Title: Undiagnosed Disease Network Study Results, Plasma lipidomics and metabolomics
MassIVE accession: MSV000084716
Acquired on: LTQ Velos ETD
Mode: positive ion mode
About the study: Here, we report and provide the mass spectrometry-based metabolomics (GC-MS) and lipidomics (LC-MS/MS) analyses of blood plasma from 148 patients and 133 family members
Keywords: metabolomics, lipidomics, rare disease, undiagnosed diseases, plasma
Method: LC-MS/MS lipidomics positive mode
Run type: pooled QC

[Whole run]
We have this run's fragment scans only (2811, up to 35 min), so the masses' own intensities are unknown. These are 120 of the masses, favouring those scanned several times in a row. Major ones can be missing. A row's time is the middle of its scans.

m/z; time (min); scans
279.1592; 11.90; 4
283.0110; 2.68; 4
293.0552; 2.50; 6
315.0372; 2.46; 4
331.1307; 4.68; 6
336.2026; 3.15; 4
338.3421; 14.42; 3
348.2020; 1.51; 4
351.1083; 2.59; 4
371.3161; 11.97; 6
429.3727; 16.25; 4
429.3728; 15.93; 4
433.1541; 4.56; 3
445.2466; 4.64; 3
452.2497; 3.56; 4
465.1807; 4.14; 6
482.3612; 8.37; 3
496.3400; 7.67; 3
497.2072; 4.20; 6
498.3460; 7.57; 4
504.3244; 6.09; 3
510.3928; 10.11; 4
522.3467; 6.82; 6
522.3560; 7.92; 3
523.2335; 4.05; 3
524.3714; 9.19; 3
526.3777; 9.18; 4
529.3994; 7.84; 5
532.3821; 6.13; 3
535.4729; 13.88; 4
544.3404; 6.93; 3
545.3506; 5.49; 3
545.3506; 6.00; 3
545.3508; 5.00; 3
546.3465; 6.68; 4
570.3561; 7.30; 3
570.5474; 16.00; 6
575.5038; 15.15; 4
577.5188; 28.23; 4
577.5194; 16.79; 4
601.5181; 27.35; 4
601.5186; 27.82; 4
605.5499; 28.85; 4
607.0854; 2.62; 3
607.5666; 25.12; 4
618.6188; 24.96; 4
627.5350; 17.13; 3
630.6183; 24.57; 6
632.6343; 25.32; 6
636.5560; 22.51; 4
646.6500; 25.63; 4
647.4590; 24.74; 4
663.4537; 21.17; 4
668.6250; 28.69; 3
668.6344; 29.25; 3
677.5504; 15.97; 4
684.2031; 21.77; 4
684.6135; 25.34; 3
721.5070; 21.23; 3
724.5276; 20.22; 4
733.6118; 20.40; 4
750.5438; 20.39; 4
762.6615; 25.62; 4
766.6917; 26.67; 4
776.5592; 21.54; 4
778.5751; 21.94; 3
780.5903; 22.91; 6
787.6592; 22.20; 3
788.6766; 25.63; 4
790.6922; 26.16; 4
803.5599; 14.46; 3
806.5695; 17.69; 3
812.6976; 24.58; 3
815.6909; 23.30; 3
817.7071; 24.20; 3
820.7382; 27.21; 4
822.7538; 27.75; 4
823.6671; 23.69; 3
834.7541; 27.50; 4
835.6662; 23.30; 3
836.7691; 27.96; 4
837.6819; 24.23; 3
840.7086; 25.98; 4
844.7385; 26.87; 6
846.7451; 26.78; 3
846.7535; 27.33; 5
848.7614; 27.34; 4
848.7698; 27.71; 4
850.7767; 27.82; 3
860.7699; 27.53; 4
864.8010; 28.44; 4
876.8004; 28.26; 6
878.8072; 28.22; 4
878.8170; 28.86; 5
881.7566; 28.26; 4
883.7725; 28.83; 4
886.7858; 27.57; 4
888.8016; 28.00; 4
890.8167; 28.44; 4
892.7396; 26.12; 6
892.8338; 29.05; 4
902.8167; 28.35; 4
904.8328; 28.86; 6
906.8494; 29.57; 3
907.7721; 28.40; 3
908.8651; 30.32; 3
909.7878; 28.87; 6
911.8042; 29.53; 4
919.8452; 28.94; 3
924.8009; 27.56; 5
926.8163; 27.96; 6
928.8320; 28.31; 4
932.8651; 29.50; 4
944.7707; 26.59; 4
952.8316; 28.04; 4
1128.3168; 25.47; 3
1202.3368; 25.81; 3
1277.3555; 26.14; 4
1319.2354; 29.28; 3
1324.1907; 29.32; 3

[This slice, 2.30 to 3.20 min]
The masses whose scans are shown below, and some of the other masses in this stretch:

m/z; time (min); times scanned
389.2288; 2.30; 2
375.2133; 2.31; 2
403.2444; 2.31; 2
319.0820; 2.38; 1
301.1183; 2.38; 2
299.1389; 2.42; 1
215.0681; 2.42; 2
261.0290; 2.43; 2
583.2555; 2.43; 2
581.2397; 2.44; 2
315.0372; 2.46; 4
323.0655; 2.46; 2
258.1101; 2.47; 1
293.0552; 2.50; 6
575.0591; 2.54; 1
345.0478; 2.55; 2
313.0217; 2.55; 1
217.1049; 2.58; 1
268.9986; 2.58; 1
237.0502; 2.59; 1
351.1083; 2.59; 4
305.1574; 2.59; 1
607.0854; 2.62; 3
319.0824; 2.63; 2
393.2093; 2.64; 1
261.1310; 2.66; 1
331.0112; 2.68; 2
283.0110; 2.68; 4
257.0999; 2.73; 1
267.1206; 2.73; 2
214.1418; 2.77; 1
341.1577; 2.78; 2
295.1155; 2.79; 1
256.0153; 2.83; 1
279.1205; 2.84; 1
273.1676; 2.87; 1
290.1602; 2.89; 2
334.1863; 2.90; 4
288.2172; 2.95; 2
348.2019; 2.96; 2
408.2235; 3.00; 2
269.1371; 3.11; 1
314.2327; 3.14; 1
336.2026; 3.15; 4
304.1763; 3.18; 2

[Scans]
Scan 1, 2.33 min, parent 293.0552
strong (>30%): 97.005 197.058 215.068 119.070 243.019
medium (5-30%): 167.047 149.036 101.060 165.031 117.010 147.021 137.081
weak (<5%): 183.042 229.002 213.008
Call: Likely inorganic or metal-containing ion. A better scan would help confirm this. Confidence 0.78.

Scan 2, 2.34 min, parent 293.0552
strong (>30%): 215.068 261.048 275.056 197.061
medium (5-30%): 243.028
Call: Likely inorganic or metal-containing ion. A better scan would help confirm this. Confidence 0.78.

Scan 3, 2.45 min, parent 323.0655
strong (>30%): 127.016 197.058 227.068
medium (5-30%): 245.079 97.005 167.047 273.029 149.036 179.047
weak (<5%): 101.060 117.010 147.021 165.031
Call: Best ion formula, uncertain: C8H21O9P2+. Confidence 0.63.
Peaks: 97.005 CH6O3P+; 101.060 C5H9O2+; 127.016 C2H8O4P+; 149.036 C5H10O3P+; 167.047 C5H12O4P+; 179.047 C6H12O4P+; 197.058 C6H14O5P+; 227.068 C7H16O6P+ loss of CH5O3P; 273.029 C7H15O7P2+

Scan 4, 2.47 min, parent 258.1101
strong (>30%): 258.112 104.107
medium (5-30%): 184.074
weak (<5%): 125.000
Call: Tentative formulas, best first: C8H21NO6P+ 0.70; C10H21KNO4+ 0.15; C13H17NNaO3+ 0.08. Under C8H21NO6P+: fragment formulas: 184.074 C5H15NO4P+, 104.107 C5H14NO+. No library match.

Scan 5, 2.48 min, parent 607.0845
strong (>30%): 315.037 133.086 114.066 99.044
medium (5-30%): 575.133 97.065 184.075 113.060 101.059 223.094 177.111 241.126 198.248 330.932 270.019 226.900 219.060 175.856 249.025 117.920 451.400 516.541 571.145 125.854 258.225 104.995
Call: Low-mass fragments fit 133.086 C6H13O3+, 114.066 C4H8N3O+, 113.060 C6H9O2+, 97.065 C6H9O+. Possible markers: 133.086 (polyethylene glycol unit). No confident formula. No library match.

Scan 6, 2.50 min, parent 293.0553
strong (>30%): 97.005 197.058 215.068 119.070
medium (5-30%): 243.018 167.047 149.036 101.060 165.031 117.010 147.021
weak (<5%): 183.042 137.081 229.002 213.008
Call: Likely inorganic or metal-containing ion. A better scan would help confirm this. Confidence 0.78.

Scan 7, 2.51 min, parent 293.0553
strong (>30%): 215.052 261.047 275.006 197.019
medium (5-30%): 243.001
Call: Likely inorganic or metal-containing ion. A better scan would help confirm this. Confidence 0.78.

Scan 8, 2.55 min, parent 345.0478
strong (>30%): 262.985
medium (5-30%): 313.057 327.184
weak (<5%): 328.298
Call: Tentative formulas, best first: C8H20NaO9P2+ 0.56; C12H14N2O8P+ 0.27. If right, neutral C8H20O9P2, [M+Na]+. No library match.

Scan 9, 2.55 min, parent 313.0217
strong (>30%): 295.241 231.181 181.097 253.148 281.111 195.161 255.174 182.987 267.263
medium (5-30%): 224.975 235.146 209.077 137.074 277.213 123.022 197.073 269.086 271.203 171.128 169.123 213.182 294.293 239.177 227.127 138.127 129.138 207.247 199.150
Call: No confident formula. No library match.

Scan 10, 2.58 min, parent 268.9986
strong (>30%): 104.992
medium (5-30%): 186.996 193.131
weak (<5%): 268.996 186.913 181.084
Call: Reads as salt cluster ion (C6H9O6Na4+). Confidence 0.97.

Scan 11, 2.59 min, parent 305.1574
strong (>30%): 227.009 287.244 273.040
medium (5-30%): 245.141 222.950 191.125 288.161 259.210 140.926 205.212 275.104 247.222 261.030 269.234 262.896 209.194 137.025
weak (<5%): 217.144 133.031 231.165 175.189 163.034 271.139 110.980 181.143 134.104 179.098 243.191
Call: Ion formula C12H26NaO7+; adduct and structure open. This ion alone may not settle the call. Much of the strong signal is not assigned to this ion.

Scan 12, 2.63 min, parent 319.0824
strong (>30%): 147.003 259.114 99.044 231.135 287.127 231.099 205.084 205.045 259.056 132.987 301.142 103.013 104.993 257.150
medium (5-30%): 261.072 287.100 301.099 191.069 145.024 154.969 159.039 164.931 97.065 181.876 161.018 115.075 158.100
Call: Low-mass fragments fit 115.075 C6H11O2+, 99.044 C5H7O2+, 97.065 C6H9O+. No confident formula. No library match.

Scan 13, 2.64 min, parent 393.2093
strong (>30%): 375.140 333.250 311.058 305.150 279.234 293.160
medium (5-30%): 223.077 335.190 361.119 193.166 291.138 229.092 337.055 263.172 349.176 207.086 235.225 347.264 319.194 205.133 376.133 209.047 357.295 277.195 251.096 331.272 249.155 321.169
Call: Best ion formula, uncertain: C16H34NaO9+. This ion alone may not settle the call. Much of the strong signal is not assigned to this ion.

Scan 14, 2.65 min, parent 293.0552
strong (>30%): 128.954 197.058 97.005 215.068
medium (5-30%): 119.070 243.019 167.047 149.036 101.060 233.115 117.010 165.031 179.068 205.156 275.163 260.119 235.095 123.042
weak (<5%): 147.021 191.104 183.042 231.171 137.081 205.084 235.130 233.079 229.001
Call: Likely inorganic or metal-containing ion. A better scan would help confirm this. Confidence 0.78.

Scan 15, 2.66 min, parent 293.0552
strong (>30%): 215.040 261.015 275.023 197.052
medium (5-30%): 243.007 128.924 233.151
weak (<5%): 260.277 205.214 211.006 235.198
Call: Likely inorganic or metal-containing ion. A better scan would help confirm this. Confidence 0.78.

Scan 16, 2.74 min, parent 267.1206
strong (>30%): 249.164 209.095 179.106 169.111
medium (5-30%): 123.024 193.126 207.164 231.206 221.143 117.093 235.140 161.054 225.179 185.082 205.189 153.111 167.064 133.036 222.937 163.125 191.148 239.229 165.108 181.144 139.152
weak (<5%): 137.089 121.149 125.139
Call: Ion formula C12H20NaO5+; adduct and structure open. A better scan would help confirm this. Much of the strong signal is not assigned to this ion.

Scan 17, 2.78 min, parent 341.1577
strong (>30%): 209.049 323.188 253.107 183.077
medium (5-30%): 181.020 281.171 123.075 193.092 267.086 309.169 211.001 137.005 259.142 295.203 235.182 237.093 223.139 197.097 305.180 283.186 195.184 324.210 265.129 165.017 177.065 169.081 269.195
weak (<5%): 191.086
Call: Best ion formula, uncertain: C15H26NaO7+. A better scan would help confirm this. Much of the strong signal is not assigned to this ion.

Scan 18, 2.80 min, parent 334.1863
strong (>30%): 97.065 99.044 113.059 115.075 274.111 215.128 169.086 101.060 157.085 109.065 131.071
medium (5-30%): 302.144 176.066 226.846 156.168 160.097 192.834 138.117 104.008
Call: Likely formula C15H24O7 ([M+NH4]+, ion C15H28NO7+). A better scan would help confirm this. Confidence 0.73.
Peaks: 97.065 C6H9O+; 99.044 C5H7O2+; 101.060 C5H9O2+; 109.065 C7H9O+; 113.059 C6H9O2+; 115.075 C6H11O2+; 131.071 C6H11O3+; 157.085 C8H13O3+; 160.097 C7H14NO3+; 169.086 C9H13O3+; 215.128 C11H19O4+

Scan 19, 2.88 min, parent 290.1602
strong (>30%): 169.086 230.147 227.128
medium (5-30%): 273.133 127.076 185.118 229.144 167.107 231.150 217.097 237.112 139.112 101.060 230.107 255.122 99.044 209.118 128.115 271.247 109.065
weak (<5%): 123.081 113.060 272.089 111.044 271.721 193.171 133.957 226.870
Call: Likely formula C13H20O6 ([M+NH4]+, ion C13H24NO6+). A better scan would help confirm this. Confidence 0.85.
Ranked candidates for C13H20O6 [M+NH4]+: 4% 6,8-dioxotridecanedioic acid, O=C(O)CCCCC(=O)CC(=O)CCCCC(=O)O; 3% CCC1CC(=O)OC(C)CC(=O)OC(C)CC(=O)O1; 3% CC(C)(CC(=O)CC(=O)CC(C)(C)C(=O)O)C(=O)O (in silico); 90% not listed
Peaks: 99.044 C5H7O2+; 101.060 C5H9O2+; 109.065 C7H9O+; 113.060 C6H9O2+; 123.081 C8H11O+; 127.076 C7H11O2+; 139.112 C9H15O+; 167.107 C10H15O2+; 169.086 C9H13O3+; 185.118 C10H17O3+; 209.118 C12H17O3+; 227.128 C12H19O4+ loss of CH5NO2; 229.144 C12H21O4+ loss of CH3NO2; 237.112 C13H17O4+ loss of 2 H2O + NH3; 273.133 C13H21O6+ loss of NH3

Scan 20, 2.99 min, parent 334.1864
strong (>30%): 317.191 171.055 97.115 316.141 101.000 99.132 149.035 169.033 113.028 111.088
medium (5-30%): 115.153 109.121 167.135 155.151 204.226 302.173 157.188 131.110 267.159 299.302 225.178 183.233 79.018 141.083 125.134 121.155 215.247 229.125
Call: Ion formula C15H28NO7+; adduct and structure open. A better scan would help confirm this. Much of the strong signal is not assigned to this ion.

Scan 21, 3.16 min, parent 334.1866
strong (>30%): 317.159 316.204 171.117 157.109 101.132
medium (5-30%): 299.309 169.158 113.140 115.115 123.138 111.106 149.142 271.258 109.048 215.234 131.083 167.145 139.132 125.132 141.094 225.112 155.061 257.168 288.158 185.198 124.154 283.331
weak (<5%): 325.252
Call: Ion formula C15H28NO7+; adduct and structure open. A better scan would help confirm this.

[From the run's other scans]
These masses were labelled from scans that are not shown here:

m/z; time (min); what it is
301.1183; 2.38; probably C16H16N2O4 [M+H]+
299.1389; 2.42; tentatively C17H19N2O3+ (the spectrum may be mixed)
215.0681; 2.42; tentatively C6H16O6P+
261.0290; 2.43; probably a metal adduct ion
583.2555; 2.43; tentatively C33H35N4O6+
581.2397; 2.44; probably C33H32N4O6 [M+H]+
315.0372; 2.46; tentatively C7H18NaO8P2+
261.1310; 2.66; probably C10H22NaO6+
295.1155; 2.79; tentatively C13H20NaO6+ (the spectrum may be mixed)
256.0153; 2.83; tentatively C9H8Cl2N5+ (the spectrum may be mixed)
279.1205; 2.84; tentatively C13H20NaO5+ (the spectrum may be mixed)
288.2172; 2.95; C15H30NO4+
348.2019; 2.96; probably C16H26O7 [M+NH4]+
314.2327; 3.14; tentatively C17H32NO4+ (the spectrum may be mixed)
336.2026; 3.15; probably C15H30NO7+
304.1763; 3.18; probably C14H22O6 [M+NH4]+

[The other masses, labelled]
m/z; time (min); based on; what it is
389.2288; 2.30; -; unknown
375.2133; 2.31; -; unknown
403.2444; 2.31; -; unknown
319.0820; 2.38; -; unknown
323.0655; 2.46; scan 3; tentatively C8H21O9P2+
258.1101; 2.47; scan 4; unknown
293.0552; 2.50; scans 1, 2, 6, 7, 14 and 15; probably an inorganic or metal-containing ion
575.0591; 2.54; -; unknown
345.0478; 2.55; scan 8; unknown
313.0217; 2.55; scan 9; unknown
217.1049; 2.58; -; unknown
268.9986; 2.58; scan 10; probably a salt cluster ion
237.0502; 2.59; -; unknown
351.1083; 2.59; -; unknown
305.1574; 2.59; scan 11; probably C12H26NaO7+ (the spectrum may be mixed)
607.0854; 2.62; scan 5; unknown
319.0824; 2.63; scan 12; unknown
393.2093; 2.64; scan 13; tentatively C16H34NaO9+ (the spectrum may be mixed)
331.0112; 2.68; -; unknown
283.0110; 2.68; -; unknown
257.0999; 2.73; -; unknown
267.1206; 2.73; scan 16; probably C12H20NaO5+ (the spectrum may be mixed)
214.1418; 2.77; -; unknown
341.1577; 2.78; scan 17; tentatively C15H26NaO7+ (the spectrum may be mixed)
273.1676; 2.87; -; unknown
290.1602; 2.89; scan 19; probably C13H20O6 [M+NH4]+
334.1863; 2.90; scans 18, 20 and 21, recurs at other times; probably C15H24O7 [M+NH4]+ (perhaps background, or a peak's tail)
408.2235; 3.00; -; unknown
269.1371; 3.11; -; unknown